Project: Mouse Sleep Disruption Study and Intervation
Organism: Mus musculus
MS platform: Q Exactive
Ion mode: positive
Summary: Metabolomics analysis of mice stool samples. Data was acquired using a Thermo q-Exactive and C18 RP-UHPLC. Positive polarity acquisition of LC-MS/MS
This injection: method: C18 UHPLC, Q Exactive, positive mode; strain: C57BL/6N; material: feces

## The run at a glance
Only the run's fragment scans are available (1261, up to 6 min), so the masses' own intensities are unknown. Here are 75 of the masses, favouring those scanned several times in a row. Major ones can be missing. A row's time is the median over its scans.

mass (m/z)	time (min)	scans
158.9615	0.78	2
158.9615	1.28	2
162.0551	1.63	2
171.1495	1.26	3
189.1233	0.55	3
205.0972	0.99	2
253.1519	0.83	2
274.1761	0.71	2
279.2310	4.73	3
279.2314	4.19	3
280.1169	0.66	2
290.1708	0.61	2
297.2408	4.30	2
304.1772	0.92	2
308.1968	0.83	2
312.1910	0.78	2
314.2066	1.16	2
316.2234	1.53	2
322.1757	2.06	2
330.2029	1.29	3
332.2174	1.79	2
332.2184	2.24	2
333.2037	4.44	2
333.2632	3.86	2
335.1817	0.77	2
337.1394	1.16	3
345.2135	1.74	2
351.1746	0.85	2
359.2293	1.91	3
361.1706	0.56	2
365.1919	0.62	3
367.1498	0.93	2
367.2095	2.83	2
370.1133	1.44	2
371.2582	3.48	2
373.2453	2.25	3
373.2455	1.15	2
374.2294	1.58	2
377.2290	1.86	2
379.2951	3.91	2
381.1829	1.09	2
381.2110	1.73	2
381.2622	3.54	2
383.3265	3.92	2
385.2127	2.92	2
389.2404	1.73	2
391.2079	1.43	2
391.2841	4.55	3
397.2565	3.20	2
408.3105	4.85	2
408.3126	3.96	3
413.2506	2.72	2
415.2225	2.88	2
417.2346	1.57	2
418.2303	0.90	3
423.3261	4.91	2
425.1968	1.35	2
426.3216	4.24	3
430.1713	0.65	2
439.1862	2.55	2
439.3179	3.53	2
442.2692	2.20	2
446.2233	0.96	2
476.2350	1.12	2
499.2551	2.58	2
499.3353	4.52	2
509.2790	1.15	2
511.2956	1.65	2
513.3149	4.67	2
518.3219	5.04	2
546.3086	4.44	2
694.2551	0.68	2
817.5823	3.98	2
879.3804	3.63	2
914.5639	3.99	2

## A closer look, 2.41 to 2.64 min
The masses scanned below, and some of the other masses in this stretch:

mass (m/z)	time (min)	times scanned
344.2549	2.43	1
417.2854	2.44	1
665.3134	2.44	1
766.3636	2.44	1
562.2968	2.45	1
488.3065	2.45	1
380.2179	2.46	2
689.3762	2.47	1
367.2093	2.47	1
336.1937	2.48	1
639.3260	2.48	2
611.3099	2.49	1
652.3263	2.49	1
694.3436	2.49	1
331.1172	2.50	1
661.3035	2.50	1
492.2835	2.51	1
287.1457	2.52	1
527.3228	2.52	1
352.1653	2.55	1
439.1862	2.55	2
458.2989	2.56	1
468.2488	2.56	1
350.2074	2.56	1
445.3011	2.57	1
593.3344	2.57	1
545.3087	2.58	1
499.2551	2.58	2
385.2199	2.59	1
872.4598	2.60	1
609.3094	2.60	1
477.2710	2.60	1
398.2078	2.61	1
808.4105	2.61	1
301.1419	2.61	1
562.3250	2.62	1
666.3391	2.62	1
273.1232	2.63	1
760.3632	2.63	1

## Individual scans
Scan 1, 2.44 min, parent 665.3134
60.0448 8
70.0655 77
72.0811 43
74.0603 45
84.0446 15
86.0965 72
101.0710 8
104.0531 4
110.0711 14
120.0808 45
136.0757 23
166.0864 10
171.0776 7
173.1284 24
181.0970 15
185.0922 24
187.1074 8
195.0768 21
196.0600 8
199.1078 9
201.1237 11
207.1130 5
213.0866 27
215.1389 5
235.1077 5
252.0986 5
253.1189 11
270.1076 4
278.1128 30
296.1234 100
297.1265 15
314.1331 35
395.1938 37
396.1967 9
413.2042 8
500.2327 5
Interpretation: Small ions: 86.0965 C5H12N+, 84.0446 C4H6NO+, 74.0603 C3H8NO+, 72.0811 C4H10N+, 70.0655 C4H8N+. Often a marker: 86.0965 (leucine or isoleucine immonium), 84.0446 (glutamate or glutamine fragment), 70.0655 (proline immonium); isomers are possible. No confident formula. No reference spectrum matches.

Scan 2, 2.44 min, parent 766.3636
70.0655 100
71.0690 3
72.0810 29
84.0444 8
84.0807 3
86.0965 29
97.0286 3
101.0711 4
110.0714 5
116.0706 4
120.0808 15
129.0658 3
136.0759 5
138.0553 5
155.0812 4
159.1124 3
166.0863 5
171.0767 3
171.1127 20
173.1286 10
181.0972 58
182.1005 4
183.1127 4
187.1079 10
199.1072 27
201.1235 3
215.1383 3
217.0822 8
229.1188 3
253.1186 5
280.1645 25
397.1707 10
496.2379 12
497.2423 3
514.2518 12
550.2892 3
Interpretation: Small ions: 136.0759 C8H10NO+, 86.0965 C5H12N+, 84.0444 C4H6NO+, 72.0810 C4H10N+, 70.0655 C4H8N+. Often a marker: 86.0965 (leucine or isoleucine immonium), 70.0655 (proline immonium); isomers are possible. No confident formula. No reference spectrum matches.

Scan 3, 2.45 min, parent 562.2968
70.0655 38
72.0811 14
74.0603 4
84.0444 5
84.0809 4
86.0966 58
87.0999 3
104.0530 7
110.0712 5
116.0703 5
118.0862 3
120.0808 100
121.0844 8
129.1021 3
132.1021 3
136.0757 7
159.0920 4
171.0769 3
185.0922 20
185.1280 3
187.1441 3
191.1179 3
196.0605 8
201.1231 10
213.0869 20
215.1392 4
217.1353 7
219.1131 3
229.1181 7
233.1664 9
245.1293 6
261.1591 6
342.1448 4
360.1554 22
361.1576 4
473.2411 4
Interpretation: Small ions: 116.0703 C5H10NO2+, 86.0966 C5H12N+, 72.0811 C4H10N+, 70.0655 C4H8N+. Often a marker: 86.0966 (leucine or isoleucine immonium), 70.0655 (proline immonium); isomers are possible. No confident formula. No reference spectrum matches.

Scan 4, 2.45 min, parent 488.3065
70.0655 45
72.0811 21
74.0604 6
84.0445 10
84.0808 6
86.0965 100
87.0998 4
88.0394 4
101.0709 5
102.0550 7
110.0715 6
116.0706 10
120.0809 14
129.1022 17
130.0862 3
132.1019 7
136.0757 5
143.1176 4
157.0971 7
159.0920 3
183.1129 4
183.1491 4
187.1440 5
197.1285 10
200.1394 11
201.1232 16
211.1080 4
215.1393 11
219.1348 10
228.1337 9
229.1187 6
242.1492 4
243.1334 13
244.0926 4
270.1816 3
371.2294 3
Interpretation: Best ion formula, uncertain: C22H42N5O7+. Another ion of the same compound would help confirm this. Estimated probability 0.68.

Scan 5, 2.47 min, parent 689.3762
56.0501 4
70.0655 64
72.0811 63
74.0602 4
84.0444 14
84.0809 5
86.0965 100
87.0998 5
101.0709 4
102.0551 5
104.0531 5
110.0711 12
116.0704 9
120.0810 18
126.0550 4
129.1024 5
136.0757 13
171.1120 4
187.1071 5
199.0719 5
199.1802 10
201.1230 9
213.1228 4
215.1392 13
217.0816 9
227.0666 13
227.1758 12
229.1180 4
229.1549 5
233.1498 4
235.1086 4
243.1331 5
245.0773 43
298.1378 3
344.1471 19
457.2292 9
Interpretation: Assigned product ions: 86.0965 C5H12N+, 72.0811 C4H10N+, 70.0655 C4H8N+. Best ion formula, uncertain: C30H53N6O12+. Estimated probability 0.70.

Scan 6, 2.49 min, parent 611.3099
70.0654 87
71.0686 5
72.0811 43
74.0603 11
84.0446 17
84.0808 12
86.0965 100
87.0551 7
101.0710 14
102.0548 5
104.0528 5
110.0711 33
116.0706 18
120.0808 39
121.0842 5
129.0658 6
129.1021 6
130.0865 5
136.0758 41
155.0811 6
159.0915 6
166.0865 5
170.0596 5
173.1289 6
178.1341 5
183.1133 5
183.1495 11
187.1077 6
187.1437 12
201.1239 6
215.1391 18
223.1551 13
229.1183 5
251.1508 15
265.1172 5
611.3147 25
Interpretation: Small ions: 116.0706 C5H10NO2+, 110.0711 C5H8N3+, 86.0965 C5H12N+, 72.0811 C4H10N+, 70.0654 C4H8N+. Often a marker: 110.0711 (histidine immonium), 86.0965 (leucine or isoleucine immonium), 70.0654 (proline immonium); isomers are possible. No confident formula. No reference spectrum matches.

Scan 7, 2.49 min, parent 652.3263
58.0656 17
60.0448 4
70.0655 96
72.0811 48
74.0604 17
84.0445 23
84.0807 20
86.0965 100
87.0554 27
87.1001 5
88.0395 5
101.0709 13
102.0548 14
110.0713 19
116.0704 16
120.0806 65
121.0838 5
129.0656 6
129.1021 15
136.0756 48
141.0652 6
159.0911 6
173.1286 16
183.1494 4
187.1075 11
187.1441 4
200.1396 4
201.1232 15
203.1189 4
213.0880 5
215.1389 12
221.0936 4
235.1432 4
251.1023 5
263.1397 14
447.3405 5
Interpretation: Small ions: 87.0554 C3H7N2O+, 86.0965 C5H12N+, 84.0445 C4H6NO+, 72.0811 C4H10N+, 70.0655 C4H8N+. Often a marker: 86.0965 (leucine or isoleucine immonium), 84.0445 (glutamate or glutamine fragment), 70.0655 (proline immonium); isomers are possible. No confident formula. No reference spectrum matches.

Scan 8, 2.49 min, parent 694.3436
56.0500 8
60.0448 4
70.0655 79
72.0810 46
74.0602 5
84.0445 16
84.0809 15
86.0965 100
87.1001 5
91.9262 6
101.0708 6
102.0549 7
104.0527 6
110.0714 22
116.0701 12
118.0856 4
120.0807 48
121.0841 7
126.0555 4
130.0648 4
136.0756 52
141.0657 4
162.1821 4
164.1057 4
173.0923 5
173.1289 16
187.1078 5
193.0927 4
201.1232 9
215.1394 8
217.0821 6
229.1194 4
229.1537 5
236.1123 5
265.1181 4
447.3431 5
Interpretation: Small ions: 86.0965 C5H12N+, 84.0809 C5H10N+, 84.0445 C4H6NO+, 72.0810 C4H10N+, 70.0655 C4H8N+. Often a marker: 86.0965 (leucine or isoleucine immonium), 84.0809 (lysine or pipecolate immonium), 84.0445 (glutamate or glutamine fragment); isomers are possible. No confident formula. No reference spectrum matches.

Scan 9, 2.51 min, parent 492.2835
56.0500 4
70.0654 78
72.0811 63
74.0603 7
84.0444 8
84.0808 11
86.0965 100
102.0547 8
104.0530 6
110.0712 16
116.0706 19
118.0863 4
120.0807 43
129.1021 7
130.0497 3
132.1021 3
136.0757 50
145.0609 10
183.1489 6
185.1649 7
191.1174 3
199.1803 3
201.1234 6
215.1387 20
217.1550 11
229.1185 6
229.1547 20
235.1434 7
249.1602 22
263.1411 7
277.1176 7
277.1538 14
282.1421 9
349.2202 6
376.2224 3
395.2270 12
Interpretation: Small ions: 116.0706 C5H10NO2+, 86.0965 C5H12N+, 84.0808 C5H10N+, 72.0811 C4H10N+, 70.0654 C4H8N+. Often a marker: 86.0965 (leucine or isoleucine immonium), 70.0654 (proline immonium); isomers are possible. No confident formula. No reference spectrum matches.

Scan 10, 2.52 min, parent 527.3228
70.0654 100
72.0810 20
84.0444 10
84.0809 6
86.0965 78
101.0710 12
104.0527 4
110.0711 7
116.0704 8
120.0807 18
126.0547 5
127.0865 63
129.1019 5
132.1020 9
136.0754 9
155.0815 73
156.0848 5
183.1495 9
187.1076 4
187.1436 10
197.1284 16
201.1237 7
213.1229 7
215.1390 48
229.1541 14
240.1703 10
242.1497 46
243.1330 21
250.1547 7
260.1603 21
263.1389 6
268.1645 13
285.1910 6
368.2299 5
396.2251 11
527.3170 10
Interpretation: Peaks explained: 86.0965 C5H12N+, 70.0654 C4H8N+. C24H43N6O7+; most likely C24H42N6O7 as [M+H]+. No structure assigned. Estimated probability 0.86.

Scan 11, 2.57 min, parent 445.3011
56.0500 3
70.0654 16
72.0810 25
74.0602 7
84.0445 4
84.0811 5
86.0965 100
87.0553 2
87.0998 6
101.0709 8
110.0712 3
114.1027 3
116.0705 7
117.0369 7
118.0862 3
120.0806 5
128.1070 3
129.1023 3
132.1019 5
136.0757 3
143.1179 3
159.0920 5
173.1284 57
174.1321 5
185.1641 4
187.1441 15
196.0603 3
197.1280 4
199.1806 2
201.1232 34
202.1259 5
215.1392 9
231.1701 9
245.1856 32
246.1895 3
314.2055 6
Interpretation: C21H41N4O6+; most likely C21H40N4O6 as [M+H]+. No structure assigned. Estimated probability 0.98.

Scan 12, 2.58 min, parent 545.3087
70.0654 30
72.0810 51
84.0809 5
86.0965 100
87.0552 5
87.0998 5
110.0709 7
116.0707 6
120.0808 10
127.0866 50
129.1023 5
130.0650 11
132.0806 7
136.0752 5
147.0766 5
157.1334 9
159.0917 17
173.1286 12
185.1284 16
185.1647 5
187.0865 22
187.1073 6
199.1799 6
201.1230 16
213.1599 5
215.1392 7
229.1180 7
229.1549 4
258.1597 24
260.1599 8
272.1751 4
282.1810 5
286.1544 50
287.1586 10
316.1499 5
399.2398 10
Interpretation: C27H41N6O6+; most likely C27H40N6O6 as [M+H]+. No structure assigned. Estimated probability 0.99. Class: Polypeptides.

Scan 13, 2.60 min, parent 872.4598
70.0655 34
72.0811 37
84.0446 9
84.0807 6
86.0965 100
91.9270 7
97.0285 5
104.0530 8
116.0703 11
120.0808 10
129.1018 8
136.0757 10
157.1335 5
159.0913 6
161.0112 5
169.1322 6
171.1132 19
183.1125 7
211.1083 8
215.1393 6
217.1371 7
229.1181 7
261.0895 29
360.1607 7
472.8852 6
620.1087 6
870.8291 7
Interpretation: Small ions: 116.0703 C5H10NO2+, 86.0965 C5H12N+, 84.0446 C4H6NO+, 72.0811 C4H10N+, 70.0655 C4H8N+. Often a marker: 86.0965 (leucine or isoleucine immonium), 70.0655 (proline immonium); isomers are possible. No confident formula. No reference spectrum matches.

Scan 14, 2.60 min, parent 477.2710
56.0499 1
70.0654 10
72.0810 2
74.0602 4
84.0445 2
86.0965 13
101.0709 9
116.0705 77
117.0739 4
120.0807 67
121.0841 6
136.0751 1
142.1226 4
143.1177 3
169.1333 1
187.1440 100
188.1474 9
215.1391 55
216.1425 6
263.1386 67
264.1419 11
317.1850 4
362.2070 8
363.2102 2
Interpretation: Assigned ions: 263.1386 C14H19N2O3+, 187.1440 C9H19N2O2+, 116.0705 C5H10NO2+. C24H37N4O6+; most likely C24H36N4O6 as [M+H]+. No structure assigned. Estimated probability 0.97.
Possible structures for C24H36N4O6 [M+H]+ (probability): CCC(C)C(NC(=O)C(N)C(C)O)C(=O)NC(Cc1ccccc1)C(=O)N1CCCC1C(=O)O (in silico) 0.13 | CC(C)CC(NC(=O)C(N)C(C)O)C(=O)NC(Cc1ccccc1)C(=O)N1CCCC1C(=O)O (in silico) 0.08 | not listed 0.79

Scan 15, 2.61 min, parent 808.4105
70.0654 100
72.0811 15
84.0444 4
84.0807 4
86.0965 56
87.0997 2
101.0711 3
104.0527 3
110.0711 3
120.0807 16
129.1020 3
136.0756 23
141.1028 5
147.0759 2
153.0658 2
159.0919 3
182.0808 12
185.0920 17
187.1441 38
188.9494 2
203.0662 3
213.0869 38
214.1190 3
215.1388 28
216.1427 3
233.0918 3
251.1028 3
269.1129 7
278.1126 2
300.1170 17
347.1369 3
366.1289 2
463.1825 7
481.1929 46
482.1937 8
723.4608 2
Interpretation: C37H58N7O13+; most likely C37H57N7O13 as [M+H]+. No structure assigned. Estimated probability 0.74.

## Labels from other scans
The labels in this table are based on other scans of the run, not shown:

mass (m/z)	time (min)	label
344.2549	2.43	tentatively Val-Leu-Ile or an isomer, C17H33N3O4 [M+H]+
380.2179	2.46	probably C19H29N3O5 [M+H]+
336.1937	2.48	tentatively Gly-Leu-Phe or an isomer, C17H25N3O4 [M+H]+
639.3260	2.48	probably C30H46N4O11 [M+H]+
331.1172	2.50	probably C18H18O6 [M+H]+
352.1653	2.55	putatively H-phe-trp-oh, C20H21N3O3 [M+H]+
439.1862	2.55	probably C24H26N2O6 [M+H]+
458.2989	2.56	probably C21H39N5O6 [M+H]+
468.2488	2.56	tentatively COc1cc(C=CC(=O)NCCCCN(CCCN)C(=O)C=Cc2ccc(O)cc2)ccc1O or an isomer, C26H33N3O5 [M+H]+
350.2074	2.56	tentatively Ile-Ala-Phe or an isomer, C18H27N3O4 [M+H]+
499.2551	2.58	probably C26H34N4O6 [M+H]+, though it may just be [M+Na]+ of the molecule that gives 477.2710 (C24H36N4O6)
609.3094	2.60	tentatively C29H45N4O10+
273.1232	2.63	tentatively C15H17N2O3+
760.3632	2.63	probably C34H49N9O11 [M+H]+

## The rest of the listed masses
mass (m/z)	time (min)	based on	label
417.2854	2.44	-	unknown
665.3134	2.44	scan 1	unknown
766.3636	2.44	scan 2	unknown
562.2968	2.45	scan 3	unknown
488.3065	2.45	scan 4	tentatively C22H42N5O7+
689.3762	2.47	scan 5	tentatively C30H53N6O12+
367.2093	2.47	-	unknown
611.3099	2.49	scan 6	unknown
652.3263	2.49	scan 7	unknown
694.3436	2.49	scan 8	unknown
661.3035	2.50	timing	probably [M+Na]+ of the molecule that gives 639.3260 (C30H46N4O11)
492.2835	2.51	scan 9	unknown
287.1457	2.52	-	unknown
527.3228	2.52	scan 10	probably C24H42N6O7 [M+H]+
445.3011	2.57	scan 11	probably C21H40N4O6 [M+H]+
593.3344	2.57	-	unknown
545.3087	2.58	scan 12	probably C27H40N6O6 [M+H]+
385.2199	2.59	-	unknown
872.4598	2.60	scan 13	unknown
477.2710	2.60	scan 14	probably C24H36N4O6 [M+H]+
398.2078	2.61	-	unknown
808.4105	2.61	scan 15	probably C37H57N7O13 [M+H]+
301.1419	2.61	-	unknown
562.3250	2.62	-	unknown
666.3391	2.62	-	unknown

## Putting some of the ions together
- At 2.48 min, 2 masses probably come from one molecule, C30H46N4O11: 639.3260 [M+H]+ and 661.3035 [M+Na]+.